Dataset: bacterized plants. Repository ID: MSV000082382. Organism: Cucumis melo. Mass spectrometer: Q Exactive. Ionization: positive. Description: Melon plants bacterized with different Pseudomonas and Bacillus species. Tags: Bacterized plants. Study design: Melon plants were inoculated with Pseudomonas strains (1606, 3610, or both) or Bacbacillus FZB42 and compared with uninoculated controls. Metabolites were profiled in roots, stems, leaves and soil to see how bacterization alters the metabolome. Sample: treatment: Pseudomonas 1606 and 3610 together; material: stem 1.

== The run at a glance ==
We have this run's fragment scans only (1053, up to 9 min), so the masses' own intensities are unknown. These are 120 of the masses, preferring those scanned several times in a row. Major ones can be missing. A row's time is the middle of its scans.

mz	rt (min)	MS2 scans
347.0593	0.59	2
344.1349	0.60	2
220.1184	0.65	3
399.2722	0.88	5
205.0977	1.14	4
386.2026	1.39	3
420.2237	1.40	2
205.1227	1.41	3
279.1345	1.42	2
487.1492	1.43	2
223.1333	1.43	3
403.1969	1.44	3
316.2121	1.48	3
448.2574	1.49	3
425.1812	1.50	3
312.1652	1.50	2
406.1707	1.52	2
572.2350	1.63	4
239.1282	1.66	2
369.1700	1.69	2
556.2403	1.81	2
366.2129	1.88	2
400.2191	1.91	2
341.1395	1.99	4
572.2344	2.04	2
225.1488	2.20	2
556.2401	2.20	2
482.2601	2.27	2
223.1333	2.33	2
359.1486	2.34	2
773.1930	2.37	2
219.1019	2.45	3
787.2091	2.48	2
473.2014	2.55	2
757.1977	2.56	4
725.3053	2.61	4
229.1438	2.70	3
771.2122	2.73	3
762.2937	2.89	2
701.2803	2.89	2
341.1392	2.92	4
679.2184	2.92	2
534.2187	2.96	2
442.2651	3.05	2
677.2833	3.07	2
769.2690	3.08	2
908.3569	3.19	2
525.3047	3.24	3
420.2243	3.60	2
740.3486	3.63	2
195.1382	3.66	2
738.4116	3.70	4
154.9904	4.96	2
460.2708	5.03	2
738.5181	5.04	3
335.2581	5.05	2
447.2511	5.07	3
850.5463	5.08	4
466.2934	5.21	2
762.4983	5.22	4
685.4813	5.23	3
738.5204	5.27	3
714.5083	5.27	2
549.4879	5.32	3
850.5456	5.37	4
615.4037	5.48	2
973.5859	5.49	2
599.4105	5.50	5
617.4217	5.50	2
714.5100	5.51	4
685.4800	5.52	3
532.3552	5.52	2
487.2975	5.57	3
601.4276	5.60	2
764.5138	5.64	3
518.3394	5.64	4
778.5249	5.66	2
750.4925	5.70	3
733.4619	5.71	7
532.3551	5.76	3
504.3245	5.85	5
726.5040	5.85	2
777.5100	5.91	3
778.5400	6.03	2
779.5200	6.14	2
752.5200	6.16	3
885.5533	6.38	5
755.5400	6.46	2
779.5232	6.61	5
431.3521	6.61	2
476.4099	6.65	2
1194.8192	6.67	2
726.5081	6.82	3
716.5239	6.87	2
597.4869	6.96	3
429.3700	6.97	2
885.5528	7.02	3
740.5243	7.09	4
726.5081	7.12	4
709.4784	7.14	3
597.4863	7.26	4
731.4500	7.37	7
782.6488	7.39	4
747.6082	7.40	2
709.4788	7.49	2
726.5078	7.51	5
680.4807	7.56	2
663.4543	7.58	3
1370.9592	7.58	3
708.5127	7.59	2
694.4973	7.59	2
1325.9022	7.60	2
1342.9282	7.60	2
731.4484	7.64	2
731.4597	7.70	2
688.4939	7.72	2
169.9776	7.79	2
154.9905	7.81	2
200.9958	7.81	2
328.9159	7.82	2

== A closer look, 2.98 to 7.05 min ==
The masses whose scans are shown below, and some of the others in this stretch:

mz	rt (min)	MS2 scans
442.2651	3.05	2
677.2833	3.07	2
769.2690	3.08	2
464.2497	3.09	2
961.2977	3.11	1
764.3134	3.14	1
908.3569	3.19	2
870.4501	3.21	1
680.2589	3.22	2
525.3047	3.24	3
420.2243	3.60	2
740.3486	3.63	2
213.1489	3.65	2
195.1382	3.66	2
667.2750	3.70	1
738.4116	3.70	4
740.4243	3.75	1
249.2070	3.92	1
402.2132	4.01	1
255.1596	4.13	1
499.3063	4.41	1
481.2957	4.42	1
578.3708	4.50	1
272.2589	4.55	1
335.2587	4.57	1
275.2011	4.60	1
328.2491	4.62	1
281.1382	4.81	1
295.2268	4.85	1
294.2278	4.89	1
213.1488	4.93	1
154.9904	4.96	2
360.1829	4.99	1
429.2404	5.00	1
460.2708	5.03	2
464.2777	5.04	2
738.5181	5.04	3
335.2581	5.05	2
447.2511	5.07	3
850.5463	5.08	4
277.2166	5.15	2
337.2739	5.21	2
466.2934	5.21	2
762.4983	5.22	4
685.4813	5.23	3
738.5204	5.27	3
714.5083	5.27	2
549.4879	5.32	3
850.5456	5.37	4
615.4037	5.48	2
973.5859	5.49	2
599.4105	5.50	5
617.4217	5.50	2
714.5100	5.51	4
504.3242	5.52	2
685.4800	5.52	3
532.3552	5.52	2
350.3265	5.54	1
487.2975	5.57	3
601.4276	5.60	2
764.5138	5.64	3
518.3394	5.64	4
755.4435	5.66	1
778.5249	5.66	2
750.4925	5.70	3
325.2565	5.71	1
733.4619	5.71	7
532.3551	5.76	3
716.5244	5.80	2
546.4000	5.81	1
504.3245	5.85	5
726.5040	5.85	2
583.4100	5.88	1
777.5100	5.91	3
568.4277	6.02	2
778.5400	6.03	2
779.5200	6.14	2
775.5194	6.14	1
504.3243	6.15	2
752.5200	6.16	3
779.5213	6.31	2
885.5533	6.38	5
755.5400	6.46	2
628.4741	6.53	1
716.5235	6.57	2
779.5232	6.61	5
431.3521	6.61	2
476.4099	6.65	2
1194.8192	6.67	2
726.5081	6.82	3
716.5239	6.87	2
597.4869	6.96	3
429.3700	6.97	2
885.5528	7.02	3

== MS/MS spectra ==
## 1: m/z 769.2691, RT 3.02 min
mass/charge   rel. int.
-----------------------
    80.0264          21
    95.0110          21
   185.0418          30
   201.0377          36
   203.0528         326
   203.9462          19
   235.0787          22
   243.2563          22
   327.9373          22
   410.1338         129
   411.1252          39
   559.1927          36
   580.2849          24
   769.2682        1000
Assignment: Likely formula C37H46O16 ([M+Na]+, ion C37H46NaO16+).
Peak formulas, by exact mass:
- 95.0110 C3H4NaO2+
- 185.0418 C6H10NaO5+
- 201.0377 C6H10NaO6+
- 203.0528 C6H12NaO6+
- 235.0787 C7H16NaO7+
- 410.1338 C21H23NaO7+•
- 411.1252 C17H24NaO10+
- 559.1927 C30H32NaO9+
- 769.2682 C37H46NaO16+ (precursor)

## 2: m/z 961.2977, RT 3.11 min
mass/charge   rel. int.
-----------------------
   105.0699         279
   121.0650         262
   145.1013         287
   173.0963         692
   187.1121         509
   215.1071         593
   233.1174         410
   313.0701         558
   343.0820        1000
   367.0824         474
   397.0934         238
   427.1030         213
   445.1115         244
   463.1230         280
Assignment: By mass alone: 145.1013 C11H13+, 121.0650 C8H9O+, 105.0699 C8H9+. No confident formula. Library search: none.

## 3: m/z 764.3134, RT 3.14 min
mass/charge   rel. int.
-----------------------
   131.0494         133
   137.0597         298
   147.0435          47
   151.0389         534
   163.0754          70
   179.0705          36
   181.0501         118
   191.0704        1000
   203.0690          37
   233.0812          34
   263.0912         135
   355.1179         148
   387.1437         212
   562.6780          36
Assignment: Comes out with scan 1, and together they fit one molecule, C37H46O16, as [M+Na]+ there and [M+NH4]+ here. Tentatively COc1cc(C2OC(c3cc(OC)c(OC(CO)C(O)c4ccc(OC5OC(CO)C(O)C(O)C5O)c(OC)c4)c(OC)c3)C3COCC23)ccc1O or a related isomer (C37H46O16, [M+NH4]+).
Peak formulas, by exact mass:
- 131.0494 C9H7O+
- 137.0597 C8H9O2+
- 147.0435 C9H7O2+
- 151.0389 C8H7O3+
- 163.0754 C10H11O2+
- 181.0501 C9H9O4+
- 191.0704 C11H11O3+
- 263.0912 C14H15O5+
- 355.1179 C20H19O6+
- 387.1437 C21H23O7+

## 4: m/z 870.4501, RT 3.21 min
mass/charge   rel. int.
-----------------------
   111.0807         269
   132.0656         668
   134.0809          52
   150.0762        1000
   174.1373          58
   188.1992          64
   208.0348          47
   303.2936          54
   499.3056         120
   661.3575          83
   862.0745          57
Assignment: By mass alone: 134.0809 C5H12NO3+, 132.0656 C5H10NO3+, 111.0807 C7H11O+. No confident formula. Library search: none.

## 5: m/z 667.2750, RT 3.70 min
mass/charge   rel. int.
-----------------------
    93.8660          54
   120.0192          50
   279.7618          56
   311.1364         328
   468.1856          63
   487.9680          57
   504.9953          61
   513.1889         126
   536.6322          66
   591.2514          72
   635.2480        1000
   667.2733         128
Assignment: Likely formula C35H40N4O8 ([M+Na]+, ion C35H40N4NaO8+). Likely class: Tetrapyrroles and derivatives.
Peak formulas, by exact mass:
- 513.1889 C29H30NaO7+ loss of C6H10N4O
- 635.2480 C34H36N4NaO7+ loss of CH4O
- 667.2733 C35H40N4NaO8+ (precursor)

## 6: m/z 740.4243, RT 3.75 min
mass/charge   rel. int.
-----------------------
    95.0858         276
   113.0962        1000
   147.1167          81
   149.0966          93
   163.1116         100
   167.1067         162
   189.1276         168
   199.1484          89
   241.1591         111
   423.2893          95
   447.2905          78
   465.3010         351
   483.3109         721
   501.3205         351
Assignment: Likely formula C38H58O13 ([M+NH4]+, ion C38H62NO13+). Likely class: Steroids and steroid derivatives.
Structure candidates for C38H58O13 [M+NH4]+, most likely first:
- Arvenin II, CC(=O)OC(C)(C)CCC(=O)C(C)(O)C1C(O)CC2(C)C3CC=C4C(CC(OC5OC(CO)C(O)C(O)C5O)C(=O)C4(C)C)C3(C)C(=O)CC12C 0.26
- something else 0.74
Peak formulas, by exact mass:
- 95.0858 C7H11+
- 113.0962 C7H13O+
- 147.1167 C11H15+
- 149.0966 C10H13O+
- 163.1116 C11H15O+
- 167.1067 C10H15O2+
- 189.1276 C13H17O+
- 199.1484 C15H19+
- 241.1591 C17H21O+
- 423.2893 C28H39O3+
- 483.3109 C30H43O5+
- 501.3205 C30H45O6+

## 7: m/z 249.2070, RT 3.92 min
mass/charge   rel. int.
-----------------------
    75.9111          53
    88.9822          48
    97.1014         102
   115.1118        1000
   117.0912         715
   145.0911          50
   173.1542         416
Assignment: Likely formula C13H28O4 ([M+H]+, ion C13H29O4+).
Peak formulas, by exact mass:
- 97.1014 C7H13+
- 115.1118 C7H15O+ loss of C6H14O3
- 117.0912 C6H13O2+ loss of C7H16O2
- 173.1542 C10H21O2+ loss of C3H8O2

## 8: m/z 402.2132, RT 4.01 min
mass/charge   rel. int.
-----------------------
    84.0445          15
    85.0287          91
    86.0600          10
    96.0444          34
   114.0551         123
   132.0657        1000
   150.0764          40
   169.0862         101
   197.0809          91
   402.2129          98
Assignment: Ion formula probably C19H32NO8+. This ion alone may not settle the call.
Peak formulas, by exact mass:
- 85.0287 C4H5O2+
- 114.0551 C5H8NO2+
- 132.0657 C5H10NO3+
- 150.0764 C5H12NO4+
- 169.0862 C9H13O3+
- 197.0809 C10H13O4+
- 402.2129 C19H32NO8+ (precursor)

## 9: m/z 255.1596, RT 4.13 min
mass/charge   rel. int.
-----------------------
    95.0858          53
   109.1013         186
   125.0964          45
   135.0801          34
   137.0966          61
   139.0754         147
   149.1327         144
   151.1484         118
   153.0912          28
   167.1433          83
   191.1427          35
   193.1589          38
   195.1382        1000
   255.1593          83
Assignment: Likely formula C14H22O4 ([M+H]+, ion C14H23O4+).
Peak formulas, by exact mass:
- 95.0858 C7H11+ loss of C7H12O4
- 109.1013 C8H13+ loss of C6H10O4
- 125.0964 C8H13O+ loss of C6H10O3
- 137.0966 C9H13O+ loss of C5H10O3
- 139.0754 C8H11O2+ loss of C6H12O2
- 149.1327 C11H17+ loss of C3H6O4
- 151.1484 C11H19+ loss of C3H4O4
- 167.1433 C11H19O+ loss of C3H4O3
- 195.1382 C12H19O2+ loss of C2H4O2
- 255.1593 C14H23O4+ (precursor)

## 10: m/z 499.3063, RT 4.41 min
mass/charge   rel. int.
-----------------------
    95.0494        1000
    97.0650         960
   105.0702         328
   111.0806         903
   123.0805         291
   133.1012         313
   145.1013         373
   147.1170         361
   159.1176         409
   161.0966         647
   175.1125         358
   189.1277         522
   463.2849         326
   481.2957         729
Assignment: The ion is C30H43O6+.
Peak formulas, by exact mass:
- 95.0494 C6H7O+
- 97.0650 C6H9O+
- 105.0702 C8H9+
- 111.0806 C7H11O+
- 123.0805 C8H11O+
- 133.1012 C10H13+
- 145.1013 C11H13+
- 147.1170 C11H15+
- 159.1176 C12H15+
- 161.0966 C11H13O+
- 175.1125 C12H15O+
- 189.1277 C13H17O+
- 463.2849 C30H39O4+ loss of 2 H2O
- 481.2957 C30H41O5+ loss of H2O

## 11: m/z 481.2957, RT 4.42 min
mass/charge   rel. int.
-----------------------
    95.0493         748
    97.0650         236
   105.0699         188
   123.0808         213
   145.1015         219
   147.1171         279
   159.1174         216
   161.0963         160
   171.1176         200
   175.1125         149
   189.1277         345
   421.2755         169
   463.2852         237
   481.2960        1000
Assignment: The ion is C30H41O5+. Likely class: Steroids and steroid derivatives.
Peak formulas, by exact mass:
- 95.0493 C6H7O+
- 97.0650 C6H9O+
- 105.0699 C8H9+
- 123.0808 C8H11O+
- 145.1015 C11H13+
- 147.1171 C11H15+
- 159.1174 C12H15+
- 161.0963 C11H13O+
- 171.1176 C13H15+
- 175.1125 C12H15O+
- 189.1277 C13H17O+
- 421.2755 C28H37O3+ loss of C2H4O2
- 463.2852 C30H39O4+ loss of H2O
- 481.2960 C30H41O5+ (precursor)

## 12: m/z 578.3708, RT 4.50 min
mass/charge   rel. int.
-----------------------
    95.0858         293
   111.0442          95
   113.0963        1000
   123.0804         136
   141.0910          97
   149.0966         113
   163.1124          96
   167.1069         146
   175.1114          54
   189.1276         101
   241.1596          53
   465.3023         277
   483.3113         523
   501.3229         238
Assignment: Formula C32H48O8, ion [M+NH4]+. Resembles Dihydrocucurbitacin b (CC(=O)OC(C)(C)CCC(=O)C(C)(O)C1C(O)CC2(C)C3CC=C4C(CC(O)C(=O)C4(C)C)C3(C)C(=O)CC12C) but not peak for peak; possibly an isomer.
Peak formulas, by exact mass:
- 95.0858 C7H11+
- 111.0442 C6H7O2+
- 113.0963 C7H13O+
- 123.0804 C8H11O+
- 141.0910 C8H13O2+
- 149.0966 C10H13O+
- 163.1124 C11H15O+
- 167.1069 C10H15O2+
- 175.1114 C12H15O+
- 189.1276 C13H17O+
- 465.3023 C30H41O4+
- 483.3113 C30H43O5+
- 501.3229 C30H45O6+ loss of C2H7NO2

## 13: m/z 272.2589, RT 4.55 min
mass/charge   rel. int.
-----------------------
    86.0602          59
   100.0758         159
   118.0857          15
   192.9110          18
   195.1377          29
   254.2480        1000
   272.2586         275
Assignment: Likely formula C16H33NO2 ([M+H]+, ion C16H34NO2+).
Structure candidates for C16H33NO2 [M+H]+, most likely first:
- CCCCCCCCCCCCN1CCOC(O)C1 (in silico) 0.11
- something else 0.89
Peak formulas, by exact mass:
- 86.0602 C4H8NO+ loss of C12H26O
- 100.0758 C5H10NO+ loss of C11H24O
- 254.2480 C16H32NO+ loss of H2O
- 272.2586 C16H34NO2+ (precursor)

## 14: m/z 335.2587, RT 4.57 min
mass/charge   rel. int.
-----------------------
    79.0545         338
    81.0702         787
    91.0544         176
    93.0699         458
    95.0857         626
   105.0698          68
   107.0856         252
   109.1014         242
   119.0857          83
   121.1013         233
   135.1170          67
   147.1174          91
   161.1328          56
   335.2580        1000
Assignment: The ion is C21H35O3+.
Peak formulas, by exact mass:
- 79.0545 C6H7+
- 81.0702 C6H9+
- 91.0544 C7H7+
- 93.0699 C7H9+
- 95.0857 C7H11+
- 105.0698 C8H9+
- 107.0856 C8H11+
- 109.1014 C8H13+
- 119.0857 C9H11+
- 121.1013 C9H13+
- 135.1170 C10H15+
- 147.1174 C11H15+ loss of C10H20O3
- 161.1328 C12H17+ loss of C9H18O3
- 335.2580 C21H35O3+ (precursor)

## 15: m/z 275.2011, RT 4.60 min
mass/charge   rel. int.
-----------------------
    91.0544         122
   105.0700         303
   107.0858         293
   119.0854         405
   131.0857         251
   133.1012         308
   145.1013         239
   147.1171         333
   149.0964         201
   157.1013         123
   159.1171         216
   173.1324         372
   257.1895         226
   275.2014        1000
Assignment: The ion is C18H27O2+.
Peak formulas, by exact mass:
- 91.0544 C7H7+ loss of C11H20O2
- 105.0700 C8H9+ loss of C10H18O2
- 107.0858 C8H11+ loss of C10H16O2
- 119.0854 C9H11+ loss of C9H16O2
- 131.0857 C10H11+ loss of C8H16O2
- 133.1012 C10H13+ loss of C8H14O2
- 145.1013 C11H13+ loss of C7H14O2
- 147.1171 C11H15+ loss of C7H12O2
- 149.0964 C10H13O+ loss of C8H14O
- 157.1013 C12H13+ loss of C6H14O2
- 159.1171 C12H15+ loss of C6H12O2
- 173.1324 C13H17+ loss of C5H10O2
- 257.1895 C18H25O+ loss of H2O
- 275.2014 C18H27O2+ (precursor)

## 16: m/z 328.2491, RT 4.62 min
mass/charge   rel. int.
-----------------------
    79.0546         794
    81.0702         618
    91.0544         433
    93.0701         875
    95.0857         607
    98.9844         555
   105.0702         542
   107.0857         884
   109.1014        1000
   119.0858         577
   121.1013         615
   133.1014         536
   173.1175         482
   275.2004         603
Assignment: Likely formula C18H30O4 ([M+NH4]+, ion C18H34NO4+).
Peak formulas, by exact mass:
- 79.0546 C6H7+
- 81.0702 C6H9+
- 91.0544 C7H7+
- 93.0701 C7H9+
- 95.0857 C7H11+
- 105.0702 C8H9+
- 107.0857 C8H11+
- 109.1014 C8H13+
- 119.0858 C9H11+
- 121.1013 C9H13+
- 133.1014 C10H13+
- 173.1175 C9H17O3+ loss of C9H17NO
- 275.2004 C18H27O2+ loss of 2 H2O + NH3

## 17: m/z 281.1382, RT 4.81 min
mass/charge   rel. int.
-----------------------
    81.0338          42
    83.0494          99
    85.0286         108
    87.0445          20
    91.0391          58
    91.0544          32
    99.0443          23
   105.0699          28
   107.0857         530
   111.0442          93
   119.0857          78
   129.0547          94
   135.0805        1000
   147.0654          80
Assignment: The ion is C15H21O5+.
Structure candidates for C15H22O6 [M+H-H2O]+, most likely first:
- Cc1ccc(C2OC(CO)C(O)C(C(O)CO)O2)cc1C 0.09
- Cc1ccc(C2OCC(O)C(C(O)C(O)CO)O2)c(C)c1 0.05
- something else 0.86
Peak formulas, by exact mass:
- 81.0338 C5H5O+
- 83.0494 C5H7O+ loss of C10H14O4
- 85.0286 C4H5O2+ loss of C11H16O3
- 91.0391 C3H7O3+ loss of C12H14O2
- 107.0857 C8H11+ loss of C7H10O5
- 111.0442 C6H7O2+ loss of C9H14O3
- 119.0857 C9H11+ loss of C6H10O5
- 129.0547 C6H9O3+ loss of C9H12O2
- 135.0805 C9H11O+ loss of C6H10O4
- 147.0654 C6H11O4+ loss of C9H10O

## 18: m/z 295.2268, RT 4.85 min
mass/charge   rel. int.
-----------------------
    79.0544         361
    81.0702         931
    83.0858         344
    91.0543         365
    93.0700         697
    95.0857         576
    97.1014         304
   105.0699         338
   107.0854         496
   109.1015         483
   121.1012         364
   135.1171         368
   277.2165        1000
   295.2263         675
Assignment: The ion is C18H31O3+.
Peak formulas, by exact mass:
- 79.0544 C6H7+
- 81.0702 C6H9+
- 83.0858 C6H11+
- 91.0543 C7H7+
- 93.0700 C7H9+
- 95.0857 C7H11+
- 97.1014 C7H13+ loss of C11H18O3
- 105.0699 C8H9+ loss of C10H22O3
- 107.0854 C8H11+ loss of C10H20O3
- 109.1015 C8H13+ loss of C10H18O3
- 121.1012 C9H13+ loss of C9H18O3
- 135.1171 C10H15+ loss of C8H16O3
- 277.2165 C18H29O2+ loss of H2O
- 295.2263 C18H31O3+ (precursor)

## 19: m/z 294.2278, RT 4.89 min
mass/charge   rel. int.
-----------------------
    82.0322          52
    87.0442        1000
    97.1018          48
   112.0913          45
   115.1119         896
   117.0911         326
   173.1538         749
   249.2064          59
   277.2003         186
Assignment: Likely formula C14H28O5 ([M+NH4]+, ion C14H32NO5+).
Structure candidates for C14H28O5 [M+NH4]+, most likely first:
- 2-[2-(2-butoxypropoxy)propoxy]propyl formate, CCCCOC(C)COC(C)COC(C)COC=O 0.09
- CCCCOCC(C)OCC(C)OCC(C)OC=O (in silico) 0.07
- CCCCOCCCOCCCOCCCOC=O (in silico) 0.03
- 2-[2-(2-butan-2-yloxypropoxy)propoxy]propyl formate, CCC(C)OC(C)COC(C)COC(C)COC=O 0.03
- something else 0.78
Peak formulas, by exact mass:
- 87.0442 C4H7O2+
- 97.1018 C7H13+
- 115.1119 C7H15O+ loss of C7H17NO4
- 117.0911 C6H13O2+ loss of C8H19NO3
- 173.1538 C10H21O2+ loss of C4H11NO3
- 249.2064 C13H29O4+ loss of CH3NO
- 277.2003 C14H29O5+ loss of NH3

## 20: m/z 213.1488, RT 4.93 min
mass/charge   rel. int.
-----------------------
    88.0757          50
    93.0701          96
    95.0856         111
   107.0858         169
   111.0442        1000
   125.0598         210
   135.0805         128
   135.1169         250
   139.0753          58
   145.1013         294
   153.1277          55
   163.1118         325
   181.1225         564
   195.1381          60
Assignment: The ion is C12H21O3+.
Peak formulas, by exact mass:
- 93.0701 C7H9+ loss of C5H12O3
- 95.0856 C7H11+ loss of C5H10O3
- 107.0858 C8H11+ loss of C4H10O3
- 111.0442 C6H7O2+ loss of C6H14O
- 125.0598 C7H9O2+ loss of C5H12O
- 135.0805 C9H11O+
- 135.1169 C10H15+ loss of C2H6O3
- 139.0753 C8H11O2+ loss of C4H10O
- 145.1013 C11H13+
- 153.1277 C10H17O+ loss of C2H4O2
- 163.1118 C11H15O+
- 181.1225 C11H17O2+ loss of CH4O
- 195.1381 C12H19O2+ loss of H2O

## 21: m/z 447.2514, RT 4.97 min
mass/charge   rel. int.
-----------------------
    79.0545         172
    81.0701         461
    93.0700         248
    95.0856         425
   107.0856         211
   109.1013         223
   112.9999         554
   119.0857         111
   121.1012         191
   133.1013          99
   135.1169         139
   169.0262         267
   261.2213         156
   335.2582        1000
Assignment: Likely formula C22H39O7P ([M+H]+, ion C22H40O7P+).
Structure candidates for C22H39O7P [M+H]+, most likely first:
- CCC=CCC=CCC=CCCCCCCCC(=O)OCC(O)COP(=O)(O)OC (in silico) 0.11
- CCC=CCC=CCC=CCCCCCCCC(=O)OC(CO)COP(=O)(O)OC (in silico) 0.04
- something else 0.85
Peak formulas, by exact mass:
- 79.0545 C6H7+
- 81.0701 C6H9+
- 93.0700 C7H9+
- 95.0856 C7H11+
- 107.0856 C8H11+
- 109.1013 C8H13+
- 112.9999 CH6O4P+
- 119.0857 C9H11+
- 121.1012 C9H13+
- 133.1013 C10H13+
- 135.1169 C10H15+
- 169.0262 C4H10O5P+
- 261.2213 C18H29O+ loss of C4H11O6P
- 335.2582 C21H35O3+ loss of CH5O4P

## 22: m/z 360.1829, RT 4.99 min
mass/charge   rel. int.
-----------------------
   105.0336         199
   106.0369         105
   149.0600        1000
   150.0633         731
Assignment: Ion formula probably C20H26NO5+.
Peak formulas, by exact mass:
- 105.0336 C7H5O+
- 149.0600 C9H9O2+

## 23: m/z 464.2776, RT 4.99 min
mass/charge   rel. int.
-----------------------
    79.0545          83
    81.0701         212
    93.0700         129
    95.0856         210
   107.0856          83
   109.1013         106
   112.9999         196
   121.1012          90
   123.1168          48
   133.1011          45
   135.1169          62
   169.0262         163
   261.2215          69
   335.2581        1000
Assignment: Comes out with scan 21, and the two masses fit one molecule, C22H39O7P, as [M+H]+ there and [M+NH4]+ here. That would make the ion C22H43NO7P+.
Peak formulas, by exact mass:
- 79.0545 C6H7+
- 81.0701 C6H9+
- 93.0700 C7H9+
- 95.0856 C7H11+
- 107.0856 C8H11+
- 109.1013 C8H13+
- 112.9999 CH6O4P+
- 121.1012 C9H13+
- 123.1168 C9H15+
- 133.1011 C10H13+
- 135.1169 C10H15+
- 169.0262 C4H10O5P+
- 261.2215 C18H29O+
- 335.2581 C21H35O3+

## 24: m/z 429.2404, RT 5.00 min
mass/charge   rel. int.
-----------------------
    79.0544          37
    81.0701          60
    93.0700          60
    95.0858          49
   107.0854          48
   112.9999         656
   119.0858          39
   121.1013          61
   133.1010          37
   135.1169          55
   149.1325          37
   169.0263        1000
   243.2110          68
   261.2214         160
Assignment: Comes out with scan 21, and the two masses fit one molecule, C22H39O7P, as [M+H]+ there and [M+H-H2O]+ here. The ion is then C22H38O6P+.
Peak formulas, by exact mass:
- 81.0701 C6H9+
- 93.0700 C7H9+
- 95.0858 C7H11+
- 107.0854 C8H11+
- 112.9999 CH6O4P+
- 121.1013 C9H13+
- 135.1169 C10H15+
- 169.0263 C4H10O5P+
- 243.2110 C18H27+ loss of C4H11O6P
- 261.2214 C18H29O+ loss of C4H9O5P

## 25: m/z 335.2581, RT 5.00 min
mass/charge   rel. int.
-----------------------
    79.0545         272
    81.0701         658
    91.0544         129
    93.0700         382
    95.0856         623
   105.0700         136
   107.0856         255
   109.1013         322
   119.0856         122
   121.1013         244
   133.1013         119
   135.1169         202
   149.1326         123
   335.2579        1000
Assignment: The ion is C21H35O3+.
Peak formulas, by exact mass:
- 79.0545 C6H7+
- 81.0701 C6H9+
- 91.0544 C7H7+
- 93.0700 C7H9+
- 95.0856 C7H11+
- 105.0700 C8H9+
- 107.0856 C8H11+
- 109.1013 C8H13+
- 119.0856 C9H11+
- 121.1013 C9H13+
- 133.1013 C10H13+
- 135.1169 C10H15+
- 149.1326 C11H17+ loss of C10H18O3
- 335.2579 C21H35O3+ (precursor)

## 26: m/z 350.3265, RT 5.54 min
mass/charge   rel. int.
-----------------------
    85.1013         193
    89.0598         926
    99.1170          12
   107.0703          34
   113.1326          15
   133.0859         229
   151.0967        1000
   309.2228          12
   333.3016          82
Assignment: Tentatively 2-[2-(2-tridecoxyethoxy)ethoxy]ethanol, CCCCCCCCCCCCCOCCOCCOCCO or a related isomer (C19H40O4, [M+NH4]+). Likely class: Organooxygen compounds.
Peak formulas, by exact mass:
- 85.1013 C6H13+
- 151.0967 C6H15O4+ loss of C13H29N
- 333.3016 C19H41O4+ loss of NH3

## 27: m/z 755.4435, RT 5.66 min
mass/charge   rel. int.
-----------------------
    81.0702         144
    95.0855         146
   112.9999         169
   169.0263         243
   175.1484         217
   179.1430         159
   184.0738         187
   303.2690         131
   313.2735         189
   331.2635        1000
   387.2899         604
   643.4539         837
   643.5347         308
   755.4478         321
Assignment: By mass alone: 95.0855 C7H11+, 81.0702 C6H9+. Formula candidates: C47H64O6P+ 0.10. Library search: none.

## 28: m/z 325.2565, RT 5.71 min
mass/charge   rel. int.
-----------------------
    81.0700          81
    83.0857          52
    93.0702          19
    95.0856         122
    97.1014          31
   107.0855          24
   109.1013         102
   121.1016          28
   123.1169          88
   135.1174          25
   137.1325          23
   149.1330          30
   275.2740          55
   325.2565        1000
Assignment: Ion formula probably C20H37OS+.
Peak formulas, by exact mass:
- 81.0700 C6H9+
- 83.0857 C6H11+
- 93.0702 C7H9+
- 95.0856 C7H11+
- 97.1014 C7H13+
- 107.0855 C8H11+
- 109.1013 C8H13+
- 121.1016 C9H13+
- 123.1169 C9H15+
- 135.1174 C10H15+ loss of C10H22OS
- 137.1325 C10H17+ loss of C10H20OS
- 149.1330 C11H17+ loss of C9H20OS
- 275.2740 C20H35+ loss of H2OS
- 325.2565 C20H37OS+ (precursor)

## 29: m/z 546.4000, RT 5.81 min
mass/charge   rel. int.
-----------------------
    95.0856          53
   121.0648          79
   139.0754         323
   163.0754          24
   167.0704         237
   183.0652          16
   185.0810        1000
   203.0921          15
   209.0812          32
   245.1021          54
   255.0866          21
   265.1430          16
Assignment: Formula candidates: C29H56NO8+ 0.74. Under C29H56NO8+: peaks explained: 245.1021 C11H17O6+, 185.0810 C9H13O4+, 167.0704 C9H11O3+, 139.0754 C8H11O2+, 121.0648 C8H9O+, 95.0856 C7H11+. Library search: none.

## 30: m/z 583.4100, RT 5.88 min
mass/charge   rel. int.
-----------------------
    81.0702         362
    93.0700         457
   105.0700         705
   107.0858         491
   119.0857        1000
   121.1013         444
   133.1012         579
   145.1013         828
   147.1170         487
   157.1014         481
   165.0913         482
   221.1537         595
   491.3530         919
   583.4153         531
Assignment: By mass alone: 157.1014 C12H13+, 147.1170 C11H15+, 145.1013 C11H13+, 133.1012 C10H13+, 121.1013 C9H13+, 119.0857 C9H11+, 107.0858 C8H11+, 105.0700 C8H9+, 93.0700 C7H9+, 81.0702 C6H9+. Formula candidates: C35H55N2O5+ 0.10. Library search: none.

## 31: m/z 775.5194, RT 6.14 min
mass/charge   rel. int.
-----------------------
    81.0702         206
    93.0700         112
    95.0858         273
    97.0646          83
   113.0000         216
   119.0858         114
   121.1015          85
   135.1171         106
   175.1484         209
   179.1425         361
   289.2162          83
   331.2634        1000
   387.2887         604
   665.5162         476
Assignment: By mass alone: 135.1171 C10H15+, 121.1015 C9H13+, 119.0858 C9H11+, 95.0858 C7H11+, 93.0700 C7H9+, 81.0702 C6H9+. No confident formula. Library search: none.

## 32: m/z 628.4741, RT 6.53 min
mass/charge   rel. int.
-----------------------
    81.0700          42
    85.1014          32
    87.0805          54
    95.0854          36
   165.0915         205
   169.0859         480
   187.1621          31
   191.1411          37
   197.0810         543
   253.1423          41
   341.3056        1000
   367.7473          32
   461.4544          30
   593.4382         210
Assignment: Losses from the precursor: H2O + NH3 to 593.4382. By mass alone: 165.0915 C10H13O2+, 87.0805 C5H11O+. No confident formula. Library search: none.

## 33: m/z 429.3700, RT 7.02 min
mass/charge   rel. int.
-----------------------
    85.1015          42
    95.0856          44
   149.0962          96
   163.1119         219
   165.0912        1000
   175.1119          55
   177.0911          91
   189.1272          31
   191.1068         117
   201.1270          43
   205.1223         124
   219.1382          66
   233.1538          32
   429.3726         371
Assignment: By mass alone: 163.1119 C11H15O+, 149.0962 C10H13O+. No confident formula. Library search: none.

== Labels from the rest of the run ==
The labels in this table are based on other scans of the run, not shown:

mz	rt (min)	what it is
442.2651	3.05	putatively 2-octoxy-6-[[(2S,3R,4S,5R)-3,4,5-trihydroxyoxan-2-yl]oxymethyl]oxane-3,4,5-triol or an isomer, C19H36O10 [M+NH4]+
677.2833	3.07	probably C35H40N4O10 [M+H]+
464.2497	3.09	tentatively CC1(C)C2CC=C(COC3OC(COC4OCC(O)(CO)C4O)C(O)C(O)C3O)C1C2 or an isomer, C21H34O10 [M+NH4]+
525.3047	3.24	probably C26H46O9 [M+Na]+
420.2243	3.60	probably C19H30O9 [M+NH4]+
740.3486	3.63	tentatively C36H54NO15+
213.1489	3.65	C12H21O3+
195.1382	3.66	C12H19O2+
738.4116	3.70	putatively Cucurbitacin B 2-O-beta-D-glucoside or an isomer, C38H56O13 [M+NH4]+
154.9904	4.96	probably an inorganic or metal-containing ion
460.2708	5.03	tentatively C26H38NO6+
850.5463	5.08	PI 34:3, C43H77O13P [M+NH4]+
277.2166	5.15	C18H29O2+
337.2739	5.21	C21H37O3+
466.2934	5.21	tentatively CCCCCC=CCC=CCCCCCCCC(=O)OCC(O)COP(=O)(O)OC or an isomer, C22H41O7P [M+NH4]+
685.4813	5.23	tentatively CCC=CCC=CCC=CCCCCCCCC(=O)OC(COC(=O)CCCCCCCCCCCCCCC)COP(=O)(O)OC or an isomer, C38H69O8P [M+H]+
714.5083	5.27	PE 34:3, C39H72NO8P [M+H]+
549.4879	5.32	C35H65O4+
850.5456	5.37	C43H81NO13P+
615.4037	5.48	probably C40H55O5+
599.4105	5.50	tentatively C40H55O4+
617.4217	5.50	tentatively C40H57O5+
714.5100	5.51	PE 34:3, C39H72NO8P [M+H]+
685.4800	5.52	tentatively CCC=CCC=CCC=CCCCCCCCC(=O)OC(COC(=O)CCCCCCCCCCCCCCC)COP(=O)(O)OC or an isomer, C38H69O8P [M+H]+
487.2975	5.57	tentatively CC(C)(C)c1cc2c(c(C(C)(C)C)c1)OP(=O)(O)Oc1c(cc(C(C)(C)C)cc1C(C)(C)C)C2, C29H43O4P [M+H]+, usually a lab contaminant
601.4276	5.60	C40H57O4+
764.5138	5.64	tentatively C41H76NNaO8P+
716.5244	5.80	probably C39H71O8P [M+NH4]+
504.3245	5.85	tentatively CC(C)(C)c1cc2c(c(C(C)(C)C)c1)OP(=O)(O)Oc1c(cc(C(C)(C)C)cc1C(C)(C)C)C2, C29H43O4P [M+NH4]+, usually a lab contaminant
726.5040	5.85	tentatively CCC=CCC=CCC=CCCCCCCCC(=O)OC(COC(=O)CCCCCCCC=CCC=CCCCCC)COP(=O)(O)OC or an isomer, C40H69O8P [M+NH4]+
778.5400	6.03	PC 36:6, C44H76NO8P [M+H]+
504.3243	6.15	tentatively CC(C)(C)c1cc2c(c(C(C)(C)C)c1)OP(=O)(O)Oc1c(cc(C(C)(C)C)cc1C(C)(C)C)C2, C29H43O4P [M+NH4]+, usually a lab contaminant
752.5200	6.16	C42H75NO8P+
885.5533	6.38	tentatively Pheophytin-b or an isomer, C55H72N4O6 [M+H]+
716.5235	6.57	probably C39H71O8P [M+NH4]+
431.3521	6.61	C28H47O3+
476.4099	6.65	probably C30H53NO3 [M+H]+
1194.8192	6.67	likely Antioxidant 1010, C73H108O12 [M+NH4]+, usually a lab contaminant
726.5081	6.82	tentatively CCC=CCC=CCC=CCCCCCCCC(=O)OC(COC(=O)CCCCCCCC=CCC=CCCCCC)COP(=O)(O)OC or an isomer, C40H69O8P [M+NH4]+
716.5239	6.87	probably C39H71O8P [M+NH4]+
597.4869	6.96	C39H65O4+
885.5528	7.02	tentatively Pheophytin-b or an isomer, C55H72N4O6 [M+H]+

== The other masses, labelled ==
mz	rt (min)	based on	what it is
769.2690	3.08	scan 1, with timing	probably [M+Na]+ of the molecule that gives 764.3134 (C37H46O16)
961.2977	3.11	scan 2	unassigned
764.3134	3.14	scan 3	tentatively COc1cc(C2OC(c3cc(OC)c(OC(CO)C(O)c4ccc(OC5OC(CO)C(O)C(O)C5O)c(OC)c4)c(OC)c3)C3COCC23)ccc1O or an isomer, C37H46O16 [M+NH4]+
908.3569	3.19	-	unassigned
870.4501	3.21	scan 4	unassigned
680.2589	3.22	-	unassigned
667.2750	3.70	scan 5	probably C35H40N4O8 [M+Na]+
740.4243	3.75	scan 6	probably C38H58O13 [M+NH4]+
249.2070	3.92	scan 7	probably C13H28O4 [M+H]+
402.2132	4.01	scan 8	tentatively C19H32NO8+
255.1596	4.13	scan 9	probably C14H22O4 [M+H]+
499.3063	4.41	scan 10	C30H43O6+
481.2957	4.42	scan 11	C30H41O5+
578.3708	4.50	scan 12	tentatively Dihydrocucurbitacin b or an isomer, C32H48O8 [M+NH4]+
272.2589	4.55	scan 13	probably C16H33NO2 [M+H]+
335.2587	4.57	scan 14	C21H35O3+
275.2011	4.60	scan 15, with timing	probably [M+H-2H2O]+ of the molecule that gives 328.2491 (C18H30O4)
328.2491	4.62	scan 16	probably C18H30O4 [M+NH4]+
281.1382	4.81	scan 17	C15H21O5+
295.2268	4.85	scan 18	C18H31O3+
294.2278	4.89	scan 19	probably C14H28O5 [M+NH4]+
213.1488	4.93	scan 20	C12H21O3+
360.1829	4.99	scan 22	tentatively C20H26NO5+
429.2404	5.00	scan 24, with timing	probably [M+H-H2O]+ of the molecule that gives 447.2511 (C22H39O7P)
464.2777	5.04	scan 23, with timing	probably [M+NH4]+ of the molecule that gives 447.2511 (C22H39O7P)
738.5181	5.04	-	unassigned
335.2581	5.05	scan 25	C21H35O3+
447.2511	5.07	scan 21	probably C22H39O7P [M+H]+
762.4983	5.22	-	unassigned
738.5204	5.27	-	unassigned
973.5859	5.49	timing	probably [2M+H]+ of the molecule that gives 487.2975 (C29H43O4P), usually a lab contaminant
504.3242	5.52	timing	probably [M+NH4]+ of the molecule that gives 487.2975 (C29H43O4P), usually a lab contaminant
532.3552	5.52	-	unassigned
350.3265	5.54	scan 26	tentatively 2-[2-(2-tridecoxyethoxy)ethoxy]ethanol or an isomer, C19H40O4 [M+NH4]+, usually a lab contaminant
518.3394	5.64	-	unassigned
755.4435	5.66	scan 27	unassigned
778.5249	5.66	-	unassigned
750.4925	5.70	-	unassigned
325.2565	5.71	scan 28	tentatively C20H37OS+
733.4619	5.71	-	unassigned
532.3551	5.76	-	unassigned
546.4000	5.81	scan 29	unassigned
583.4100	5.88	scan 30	unassigned
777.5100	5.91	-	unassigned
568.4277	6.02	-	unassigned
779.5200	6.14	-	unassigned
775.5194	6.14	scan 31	unassigned
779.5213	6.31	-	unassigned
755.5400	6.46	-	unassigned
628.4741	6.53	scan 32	unassigned
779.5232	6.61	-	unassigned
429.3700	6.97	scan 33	unassigned

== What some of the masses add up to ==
- At 3.14 min, 2 masses probably come from one molecule, tentatively COc1cc(C2OC(c3cc(OC)c(OC(CO)C(O)c4ccc(OC5OC(CO)C(O)C(O)C5O)c(OC)c4)c(OC)c3)C3COCC23)ccc1O or an isomer (C37H46O16): 764.3134 [M+NH4]+ and 769.2690 [M+Na]+.
- At 4.62 min, 2 masses probably come from one molecule, C18H30O4: 328.2491 [M+NH4]+ and 275.2011 [M+H-2H2O]+.
- At 5.07 min, 3 masses probably come from one molecule, C22H39O7P: 447.2511 [M+H]+, 464.2777 [M+NH4]+ and 429.2404 [M+H-H2O]+.
- At 5.57 min, 3 masses probably come from one molecule, tentatively CC(C)(C)c1cc2c(c(C(C)(C)C)c1)OP(=O)(O)Oc1c(cc(C(C)(C)C)cc1C(C)(C)C)C2 (C29H43O4P), usually a lab contaminant: 487.2975 [M+H]+, 504.3242 [M+NH4]+ and 973.5859 [2M+H]+.